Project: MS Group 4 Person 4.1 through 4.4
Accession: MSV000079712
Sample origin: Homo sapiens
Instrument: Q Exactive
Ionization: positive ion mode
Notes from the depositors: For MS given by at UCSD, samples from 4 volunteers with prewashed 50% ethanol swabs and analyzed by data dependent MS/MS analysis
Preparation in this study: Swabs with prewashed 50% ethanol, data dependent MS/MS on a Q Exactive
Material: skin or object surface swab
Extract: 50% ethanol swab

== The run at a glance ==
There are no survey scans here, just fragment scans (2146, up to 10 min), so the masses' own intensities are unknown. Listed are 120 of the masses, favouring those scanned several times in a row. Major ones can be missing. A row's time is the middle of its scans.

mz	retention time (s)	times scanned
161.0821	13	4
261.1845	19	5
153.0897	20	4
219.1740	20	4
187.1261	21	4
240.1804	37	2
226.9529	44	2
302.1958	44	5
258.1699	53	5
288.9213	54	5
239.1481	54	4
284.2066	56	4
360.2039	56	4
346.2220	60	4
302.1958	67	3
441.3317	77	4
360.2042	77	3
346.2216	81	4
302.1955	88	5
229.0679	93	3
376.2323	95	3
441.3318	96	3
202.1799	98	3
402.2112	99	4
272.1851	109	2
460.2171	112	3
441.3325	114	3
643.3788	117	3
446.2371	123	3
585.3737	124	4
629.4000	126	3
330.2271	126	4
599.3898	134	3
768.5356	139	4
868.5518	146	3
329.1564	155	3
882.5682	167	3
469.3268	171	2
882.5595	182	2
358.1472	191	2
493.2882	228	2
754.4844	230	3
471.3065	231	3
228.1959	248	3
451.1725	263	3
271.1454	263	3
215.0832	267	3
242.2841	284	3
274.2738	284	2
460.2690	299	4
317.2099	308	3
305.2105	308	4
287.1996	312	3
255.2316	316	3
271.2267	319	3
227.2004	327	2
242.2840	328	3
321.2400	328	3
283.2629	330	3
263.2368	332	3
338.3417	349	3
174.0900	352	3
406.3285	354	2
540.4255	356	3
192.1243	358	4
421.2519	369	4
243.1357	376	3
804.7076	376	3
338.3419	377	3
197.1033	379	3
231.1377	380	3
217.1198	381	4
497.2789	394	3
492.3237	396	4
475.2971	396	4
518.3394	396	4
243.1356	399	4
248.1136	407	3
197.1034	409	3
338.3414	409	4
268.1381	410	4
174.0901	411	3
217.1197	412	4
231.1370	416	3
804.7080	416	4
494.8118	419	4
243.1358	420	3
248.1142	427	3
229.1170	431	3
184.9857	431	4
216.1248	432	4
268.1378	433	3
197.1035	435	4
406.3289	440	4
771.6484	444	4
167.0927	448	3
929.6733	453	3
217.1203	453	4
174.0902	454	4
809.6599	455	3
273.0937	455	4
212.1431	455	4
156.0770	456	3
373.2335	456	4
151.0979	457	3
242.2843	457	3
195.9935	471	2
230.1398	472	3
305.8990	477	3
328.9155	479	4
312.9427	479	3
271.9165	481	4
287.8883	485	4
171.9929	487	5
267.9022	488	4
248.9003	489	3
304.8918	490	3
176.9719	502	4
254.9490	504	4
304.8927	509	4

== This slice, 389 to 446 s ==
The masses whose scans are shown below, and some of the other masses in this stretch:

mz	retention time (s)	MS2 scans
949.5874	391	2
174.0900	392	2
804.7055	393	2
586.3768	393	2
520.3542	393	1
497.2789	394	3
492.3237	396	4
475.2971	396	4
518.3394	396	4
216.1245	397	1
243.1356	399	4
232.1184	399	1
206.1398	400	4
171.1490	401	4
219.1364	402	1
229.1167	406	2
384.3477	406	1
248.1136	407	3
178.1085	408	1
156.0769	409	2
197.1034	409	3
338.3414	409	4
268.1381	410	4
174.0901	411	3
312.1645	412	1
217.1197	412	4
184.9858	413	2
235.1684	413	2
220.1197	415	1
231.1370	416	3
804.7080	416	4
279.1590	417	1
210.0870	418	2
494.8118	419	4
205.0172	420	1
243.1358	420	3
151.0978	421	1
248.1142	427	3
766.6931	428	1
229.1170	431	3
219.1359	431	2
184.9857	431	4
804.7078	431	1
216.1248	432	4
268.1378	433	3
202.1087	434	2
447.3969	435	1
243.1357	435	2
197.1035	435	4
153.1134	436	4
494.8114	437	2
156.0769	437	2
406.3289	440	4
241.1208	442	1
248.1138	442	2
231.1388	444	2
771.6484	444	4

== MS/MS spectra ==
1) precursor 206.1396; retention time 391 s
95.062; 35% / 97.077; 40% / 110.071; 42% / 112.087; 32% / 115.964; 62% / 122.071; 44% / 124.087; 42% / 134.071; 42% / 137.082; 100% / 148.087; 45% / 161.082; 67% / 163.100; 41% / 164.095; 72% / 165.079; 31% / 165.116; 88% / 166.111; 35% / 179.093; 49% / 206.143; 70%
Neutral losses: C2H7N to 161.082. Fragments with one fitting formula: 148.087 C8H10N3+, 134.071 C7H8N3+, 124.087 C6H10N3+, 122.071 C6H8N3+, 112.087 C5H10N3+, 110.071 C5H8N3+, 97.077 C5H9N2+. No confident formula. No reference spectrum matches.

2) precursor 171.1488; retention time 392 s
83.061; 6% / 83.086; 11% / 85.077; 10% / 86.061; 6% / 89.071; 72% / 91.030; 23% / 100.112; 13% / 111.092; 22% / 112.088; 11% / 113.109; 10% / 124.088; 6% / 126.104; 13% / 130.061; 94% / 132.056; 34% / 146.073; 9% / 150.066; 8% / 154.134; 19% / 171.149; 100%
Tentative composition C9H19N2O+. This spectrum alone may not be enough to confirm it.

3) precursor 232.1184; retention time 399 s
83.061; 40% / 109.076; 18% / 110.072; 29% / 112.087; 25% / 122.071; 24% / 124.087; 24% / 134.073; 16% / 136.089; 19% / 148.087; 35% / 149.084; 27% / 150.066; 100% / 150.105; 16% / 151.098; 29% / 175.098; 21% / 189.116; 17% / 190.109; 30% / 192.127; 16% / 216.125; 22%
Neutral losses: C2H2O to 190.109. Fragments with one fitting formula: 151.098 C7H11N4+, 148.087 C8H10N3+, 124.087 C6H10N3+, 122.071 C6H8N3+, 112.087 C5H10N3+, 110.072 C5H8N3+, 109.076 C6H9N2+, 83.061 C4H7N2+. Formula candidates: C11H14N5O+, score 0.11. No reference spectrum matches.

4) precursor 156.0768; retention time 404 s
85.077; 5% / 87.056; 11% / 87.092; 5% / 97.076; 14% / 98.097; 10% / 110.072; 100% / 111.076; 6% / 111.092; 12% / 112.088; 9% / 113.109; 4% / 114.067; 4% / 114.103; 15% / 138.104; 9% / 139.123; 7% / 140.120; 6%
Tentatively histidine, NC(Cc1c[nH]cn1)C(=O)O (C6H9N3O2, [M+H]+).
Chance of each structure for C6H9N3O2 [M+H]+:
histidine, NC(Cc1c[nH]cn1)C(=O)O, p=0.54
not listed, p=0.46
Peak assignments:
114.067 C4H8N3O+ (loss of C2H2O)
110.072 C5H8N3+ (loss of CH2O2)
97.076 C5H9N2+ (loss of CHNO2)
87.056 C3H7N2O+ (loss of C3H3NO)
85.077 C4H9N2+ (loss of C2HNO2)

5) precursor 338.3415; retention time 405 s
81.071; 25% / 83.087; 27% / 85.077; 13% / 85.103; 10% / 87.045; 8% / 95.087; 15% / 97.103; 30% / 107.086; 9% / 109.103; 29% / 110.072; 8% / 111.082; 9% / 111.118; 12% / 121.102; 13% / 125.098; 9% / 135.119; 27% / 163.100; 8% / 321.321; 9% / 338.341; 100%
A weak lead: FA 22:1 amide, C22H43NO, [M+H]+.

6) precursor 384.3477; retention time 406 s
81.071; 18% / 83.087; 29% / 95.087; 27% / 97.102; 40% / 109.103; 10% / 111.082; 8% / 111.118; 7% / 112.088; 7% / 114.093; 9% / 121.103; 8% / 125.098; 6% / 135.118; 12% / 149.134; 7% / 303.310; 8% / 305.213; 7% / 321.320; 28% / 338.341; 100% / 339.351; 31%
Composition C23H46NO3+; not identified further. A better scan would help confirm this.

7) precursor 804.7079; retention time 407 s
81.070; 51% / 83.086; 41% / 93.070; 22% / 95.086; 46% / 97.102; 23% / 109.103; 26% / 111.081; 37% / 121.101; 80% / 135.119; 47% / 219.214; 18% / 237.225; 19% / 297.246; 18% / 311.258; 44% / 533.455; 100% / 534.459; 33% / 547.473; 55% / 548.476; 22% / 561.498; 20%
Level 3: TG 47:3 | C50H90O6 | [M+NH4]+.
Peak assignments:
547.473 C35H63O4+
533.455 C34H61O4+
311.258 C19H35O3+
297.246 C21H31N+•
121.101 C9H13+
111.081 C7H11O+
97.102 C7H13+
95.086 C7H11+
93.070 C7H9+
83.086 C6H11+
81.070 C6H9+

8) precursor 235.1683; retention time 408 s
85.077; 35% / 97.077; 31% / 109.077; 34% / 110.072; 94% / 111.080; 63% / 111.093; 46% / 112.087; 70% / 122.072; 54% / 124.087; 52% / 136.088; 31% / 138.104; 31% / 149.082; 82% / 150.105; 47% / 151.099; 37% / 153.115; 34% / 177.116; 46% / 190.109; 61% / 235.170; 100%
Fragments with one fitting formula: 149.082 C7H9N4+, 124.087 C6H10N3+, 122.072 C6H8N3+, 112.087 C5H10N3+, 110.072 C5H8N3+. No confident formula. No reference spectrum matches.

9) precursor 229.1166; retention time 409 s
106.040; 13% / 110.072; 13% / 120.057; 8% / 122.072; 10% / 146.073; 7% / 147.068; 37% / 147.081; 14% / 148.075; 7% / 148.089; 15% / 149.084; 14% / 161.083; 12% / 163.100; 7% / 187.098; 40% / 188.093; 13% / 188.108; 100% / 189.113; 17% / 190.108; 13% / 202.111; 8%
Fragments with one fitting formula: 122.072 C6H8N3+, 110.072 C5H8N3+, 106.040 C5H4N3+. No confident formula. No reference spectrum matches.

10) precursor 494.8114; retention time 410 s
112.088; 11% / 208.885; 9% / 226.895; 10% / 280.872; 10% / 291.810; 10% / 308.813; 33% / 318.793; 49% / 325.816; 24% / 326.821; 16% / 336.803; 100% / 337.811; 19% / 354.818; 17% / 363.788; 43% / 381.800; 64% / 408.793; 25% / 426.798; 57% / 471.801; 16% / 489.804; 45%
Likely inorganic or metal-containing ion.

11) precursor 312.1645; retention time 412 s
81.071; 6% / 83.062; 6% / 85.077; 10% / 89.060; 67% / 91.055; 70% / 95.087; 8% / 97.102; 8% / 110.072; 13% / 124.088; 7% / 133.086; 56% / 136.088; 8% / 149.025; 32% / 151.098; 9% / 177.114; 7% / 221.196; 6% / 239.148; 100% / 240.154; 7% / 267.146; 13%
Fragments with one fitting formula: 133.086 C6H13O3+, 97.102 C7H13+, 91.055 C7H7+, 89.060 C4H9O2+. Formula candidates: C12H26NO8+, score 0.31. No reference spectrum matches.

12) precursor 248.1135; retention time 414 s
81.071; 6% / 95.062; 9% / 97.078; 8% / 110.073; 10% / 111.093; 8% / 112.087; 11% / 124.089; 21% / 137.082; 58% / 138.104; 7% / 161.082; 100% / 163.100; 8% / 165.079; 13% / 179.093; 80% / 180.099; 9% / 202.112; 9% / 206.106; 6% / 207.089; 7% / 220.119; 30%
Neutral losses: CO to 220.119. Fragments with one fitting formula: 112.087 C5H10N3+. Formula candidates: C11H14N5O2+, score 0.14. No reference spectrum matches.

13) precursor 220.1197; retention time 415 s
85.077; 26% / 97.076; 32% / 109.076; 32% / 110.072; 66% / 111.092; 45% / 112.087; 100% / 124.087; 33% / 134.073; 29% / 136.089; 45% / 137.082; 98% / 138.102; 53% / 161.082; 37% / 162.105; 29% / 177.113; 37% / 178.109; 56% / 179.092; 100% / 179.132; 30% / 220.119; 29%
Tentative composition C10H14N5O+.
Peak assignments:
220.119 precursor
179.092 C8H11N4O+ (loss of C2H3N)
178.109 C8H12N5+ (loss of C2H2O)
161.082 C8H9N4+ (loss of C2H5NO)
138.102 C7H12N3+ (loss of C3H2N2O)
137.082 C6H9N4+ (loss of C4H5NO)
124.087 C6H10N3+ (loss of C4H4N2O)
112.087 C5H10N3+ (loss of C5H4N2O)
111.092 C6H11N2+ (loss of C4H3N3O)
110.072 C5H8N3+ (loss of C5H6N2O)
109.076 C6H9N2+ (loss of C4H5N3O)
97.076 C5H9N2+ (loss of C5H5N3O)
85.077 C4H9N2+ (loss of C6H5N3O)

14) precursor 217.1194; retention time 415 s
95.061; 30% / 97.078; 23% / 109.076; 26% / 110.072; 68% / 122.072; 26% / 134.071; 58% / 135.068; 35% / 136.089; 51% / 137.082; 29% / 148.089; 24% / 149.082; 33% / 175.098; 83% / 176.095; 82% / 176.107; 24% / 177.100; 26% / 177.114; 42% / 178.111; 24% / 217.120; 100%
Tentative composition C10H13N6+. This spectrum alone may not be enough to confirm it.

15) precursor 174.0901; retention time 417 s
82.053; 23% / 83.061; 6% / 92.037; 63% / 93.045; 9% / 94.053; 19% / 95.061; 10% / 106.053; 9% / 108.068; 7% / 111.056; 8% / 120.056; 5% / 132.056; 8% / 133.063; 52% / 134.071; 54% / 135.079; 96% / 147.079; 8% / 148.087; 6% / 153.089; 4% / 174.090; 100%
Fragments with one fitting formula: 134.071 C7H8N3+, 132.056 C7H6N3+. No confident formula. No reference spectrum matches.

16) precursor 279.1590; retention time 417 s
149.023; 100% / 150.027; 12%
[M+H]+ of C16H22O4; a weak lead is Dibutyl phthalate, CCCCOC(=O)c1ccccc1C(=O)OCCCC or something close to it. Likely class: Benzene and substituted derivatives.
Peak assignments:
149.023 C8H5O3+ (loss of C8H18O)

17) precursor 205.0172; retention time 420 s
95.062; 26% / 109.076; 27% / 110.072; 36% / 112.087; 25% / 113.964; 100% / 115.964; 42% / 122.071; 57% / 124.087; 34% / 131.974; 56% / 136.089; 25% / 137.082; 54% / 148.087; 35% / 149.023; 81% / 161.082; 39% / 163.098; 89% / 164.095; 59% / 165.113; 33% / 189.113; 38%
No confident formula. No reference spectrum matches.

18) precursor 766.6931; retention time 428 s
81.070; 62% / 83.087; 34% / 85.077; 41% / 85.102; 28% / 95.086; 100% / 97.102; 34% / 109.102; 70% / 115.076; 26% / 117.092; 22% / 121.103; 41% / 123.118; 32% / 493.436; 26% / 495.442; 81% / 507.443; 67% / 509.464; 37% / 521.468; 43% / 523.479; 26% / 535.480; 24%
Tentative composition C47H92NO6+.
Peak assignments:
507.443 C32H59O4+
495.442 C31H59O4+
117.092 C6H13O2+
115.076 C6H11O2+
109.102 C8H13+
95.086 C7H11+
81.070 C6H9+

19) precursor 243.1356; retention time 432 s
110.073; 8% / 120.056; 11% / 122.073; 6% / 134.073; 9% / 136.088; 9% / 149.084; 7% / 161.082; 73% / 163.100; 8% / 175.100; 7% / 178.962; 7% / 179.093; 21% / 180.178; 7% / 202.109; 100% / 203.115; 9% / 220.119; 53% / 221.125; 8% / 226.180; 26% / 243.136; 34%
Composition C12H15N6+; not identified further. This ion alone may not settle the call.
Peak assignments:
243.136 precursor
202.109 C10H12N5+ (loss of C2H3N)
161.082 C8H9N4+ (loss of C4H6N2)
120.056 C6H6N3+ (loss of C6H9N3)

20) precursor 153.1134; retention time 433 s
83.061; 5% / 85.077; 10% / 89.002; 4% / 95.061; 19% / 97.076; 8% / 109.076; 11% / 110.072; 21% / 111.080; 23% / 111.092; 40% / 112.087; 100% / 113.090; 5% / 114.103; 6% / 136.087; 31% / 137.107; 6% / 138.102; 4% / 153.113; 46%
Composition C7H13N4+; not identified further.
Peak assignments:
153.113 precursor
136.087 C7H10N3+ (loss of NH3)
114.103 C5H12N3+ (loss of C2HN)
112.087 C5H10N3+ (loss of C2H3N)
111.092 C6H11N2+ (loss of CH2N2)
110.072 C5H8N3+ (loss of C2H5N)
109.076 C6H9N2+ (loss of CH4N2)
97.076 C5H9N2+ (loss of C2H4N2)
95.061 C5H7N2+ (loss of C2H6N2)
85.077 C4H9N2+ (loss of C3H4N2)
83.061 C4H7N2+ (loss of C3H6N2)

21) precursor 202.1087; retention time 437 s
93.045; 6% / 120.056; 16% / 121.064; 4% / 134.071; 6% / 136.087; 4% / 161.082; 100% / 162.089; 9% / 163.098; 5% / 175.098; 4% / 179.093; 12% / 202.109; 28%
Composition C10H12N5+; not identified further.
Peak assignments:
202.109 precursor
175.098 C9H11N4+ (loss of HCN)
163.098 C8H11N4+ (loss of C2HN)
161.082 C8H9N4+ (loss of C2H3N)
136.087 C7H10N3+ (loss of C3H2N2)
134.071 C7H8N3+ (loss of C3H4N2)
120.056 C6H6N3+ (loss of C4H6N2)
93.045 C5H5N2+ (loss of C5H7N3)

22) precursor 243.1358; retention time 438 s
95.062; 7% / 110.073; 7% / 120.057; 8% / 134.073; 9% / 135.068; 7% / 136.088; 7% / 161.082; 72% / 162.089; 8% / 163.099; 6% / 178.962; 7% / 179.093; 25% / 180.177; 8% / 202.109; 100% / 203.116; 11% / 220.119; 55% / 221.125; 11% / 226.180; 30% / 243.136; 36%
Composition C12H15N6+; not identified further. This ion alone may not settle the call.
Peak assignments:
243.136 precursor
203.116 C10H13N5+•
202.109 C10H12N5+ (loss of C2H3N)
163.099 C8H11N4+ (loss of C4H4N2)
161.082 C8H9N4+ (loss of C4H6N2)

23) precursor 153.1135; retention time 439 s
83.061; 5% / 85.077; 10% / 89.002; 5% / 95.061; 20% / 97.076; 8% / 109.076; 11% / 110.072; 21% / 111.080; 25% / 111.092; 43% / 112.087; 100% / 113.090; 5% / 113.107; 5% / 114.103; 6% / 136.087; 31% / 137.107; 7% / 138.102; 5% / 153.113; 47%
Composition C7H13N4+; not identified further.
Peak assignments:
153.113 precursor
136.087 C7H10N3+ (loss of NH3)
114.103 C5H12N3+ (loss of C2HN)
113.107 C6H13N2+ (loss of CN2)
112.087 C5H10N3+ (loss of C2H3N)
111.092 C6H11N2+ (loss of CH2N2)
110.072 C5H8N3+ (loss of C2H5N)
109.076 C6H9N2+ (loss of CH4N2)
97.076 C5H9N2+ (loss of C2H4N2)
95.061 C5H7N2+ (loss of C2H6N2)
85.077 C4H9N2+ (loss of C3H4N2)
83.061 C4H7N2+ (loss of C3H6N2)

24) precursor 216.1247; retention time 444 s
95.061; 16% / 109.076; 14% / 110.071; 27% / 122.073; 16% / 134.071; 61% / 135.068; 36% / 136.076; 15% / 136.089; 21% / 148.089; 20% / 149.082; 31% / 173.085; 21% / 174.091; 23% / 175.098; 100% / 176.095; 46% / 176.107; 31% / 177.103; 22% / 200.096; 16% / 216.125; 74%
Tentative composition C11H14N5+. This spectrum alone may not be enough to confirm it.

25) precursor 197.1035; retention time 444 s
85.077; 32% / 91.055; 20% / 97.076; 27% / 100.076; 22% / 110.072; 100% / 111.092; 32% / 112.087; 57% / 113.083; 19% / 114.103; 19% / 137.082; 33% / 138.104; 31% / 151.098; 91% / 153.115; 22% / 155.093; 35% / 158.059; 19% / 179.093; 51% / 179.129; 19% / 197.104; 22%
Ion C8H13N4O2+, likely [M+H]+ of C8H12N4O2; structure open.
Chance of each structure for C8H12N4O2 [M+H]+:
2-acetamido-3-(1H-imidazol-5-yl)propanamide, CC(=O)NC(Cc1cnc[nH]1)C(N)=O, p=0.09
N-acetyl-2-amino-3-(1H-imidazol-5-yl)propanamide, CC(=O)NC(=O)C(N)Cc1cnc[nH]1, p=0.06
CC(=N)NC(Cc1cnc[nH]1)C(=O)O (in silico), p=0.03
not listed, p=0.82
Peak assignments:
197.104 precursor
179.093 C8H11N4O+ (loss of H2O)
155.093 C6H11N4O+ (loss of C2H2O)
151.098 C7H11N4+ (loss of CH2O2)
137.082 C6H9N4+ (loss of C2H4O2)
114.103 C5H12N3+ (loss of C3HNO2)
113.083 C4H9N4+ (loss of C4H4O2)
112.087 C5H10N3+ (loss of C3H3NO2)
111.092 C6H11N2+ (loss of C2H2N2O2)
110.072 C5H8N3+ (loss of C3H5NO2)
100.076 C5H10NO+ (loss of C3H3N3O)
97.076 C5H9N2+ (loss of C3H4N2O2)
85.077 C4H9N2+ (loss of C4H4N2O2)

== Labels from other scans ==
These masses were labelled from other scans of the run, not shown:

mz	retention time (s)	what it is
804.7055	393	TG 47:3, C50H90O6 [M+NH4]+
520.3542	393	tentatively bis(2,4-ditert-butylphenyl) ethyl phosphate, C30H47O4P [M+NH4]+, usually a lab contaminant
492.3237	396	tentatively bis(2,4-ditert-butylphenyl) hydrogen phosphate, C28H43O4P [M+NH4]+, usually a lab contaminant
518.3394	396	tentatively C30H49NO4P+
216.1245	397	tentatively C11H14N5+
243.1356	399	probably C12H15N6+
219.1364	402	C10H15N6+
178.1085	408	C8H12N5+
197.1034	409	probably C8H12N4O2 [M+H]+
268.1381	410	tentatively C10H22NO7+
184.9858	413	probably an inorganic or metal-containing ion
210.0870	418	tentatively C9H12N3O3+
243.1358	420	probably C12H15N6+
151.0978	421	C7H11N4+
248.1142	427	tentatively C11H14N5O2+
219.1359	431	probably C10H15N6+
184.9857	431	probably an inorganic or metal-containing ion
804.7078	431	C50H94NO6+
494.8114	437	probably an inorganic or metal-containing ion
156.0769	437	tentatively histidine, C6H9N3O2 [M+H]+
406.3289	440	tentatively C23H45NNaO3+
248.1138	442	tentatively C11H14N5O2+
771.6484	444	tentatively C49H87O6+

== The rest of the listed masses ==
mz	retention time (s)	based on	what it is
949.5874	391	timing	probably [2M+H]+ of the molecule that gives 492.3237 (C28H43O4P), usually a lab contaminant
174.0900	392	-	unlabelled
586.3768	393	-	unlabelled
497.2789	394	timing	probably [M+Na]+ of the molecule that gives 492.3237 (C28H43O4P), usually a lab contaminant
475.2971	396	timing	probably [M+H]+ of the molecule that gives 492.3237 (C28H43O4P), usually a lab contaminant
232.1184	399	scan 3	unlabelled
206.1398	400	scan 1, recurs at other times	unlabelled (perhaps background, or a peak's tail)
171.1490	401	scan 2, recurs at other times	tentatively C9H19N2O+ (perhaps background, or a peak's tail)
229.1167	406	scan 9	unlabelled
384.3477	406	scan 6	probably C23H46NO3+
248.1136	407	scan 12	unlabelled
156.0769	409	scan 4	tentatively histidine, C6H9N3O2 [M+H]+
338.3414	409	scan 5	tentatively FA 22:1 amide, C22H43NO [M+H]+, usually a lab contaminant
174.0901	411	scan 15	unlabelled
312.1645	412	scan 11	unlabelled
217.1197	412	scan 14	tentatively C10H13N6+
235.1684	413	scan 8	unlabelled
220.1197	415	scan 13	tentatively C10H14N5O+
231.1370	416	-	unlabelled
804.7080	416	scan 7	TG 47:3, C50H90O6 [M+NH4]+
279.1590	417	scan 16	tentatively Dibutyl phthalate or an isomer, C16H22O4 [M+H]+, usually a lab contaminant
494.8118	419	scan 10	probably an inorganic or metal-containing ion
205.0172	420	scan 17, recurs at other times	unlabelled (perhaps background, or a peak's tail)
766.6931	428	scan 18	tentatively C47H92NO6+
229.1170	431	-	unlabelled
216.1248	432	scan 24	tentatively C11H14N5+
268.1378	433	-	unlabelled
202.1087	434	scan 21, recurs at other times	C10H12N5+ (perhaps background, or a peak's tail)
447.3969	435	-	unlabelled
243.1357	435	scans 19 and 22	probably C12H15N6+
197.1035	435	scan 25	probably C8H12N4O2 [M+H]+
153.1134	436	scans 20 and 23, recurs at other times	C7H13N4+ (perhaps background, or a peak's tail)
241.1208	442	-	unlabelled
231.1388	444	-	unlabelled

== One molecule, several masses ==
- At 396 s, 4 masses probably come from one molecule, tentatively bis(2,4-ditert-butylphenyl) hydrogen phosphate (C28H43O4P), usually a lab contaminant: 492.3237 [M+NH4]+, 475.2971 [M+H]+, 497.2789 [M+Na]+ and 949.5874 [2M+H]+.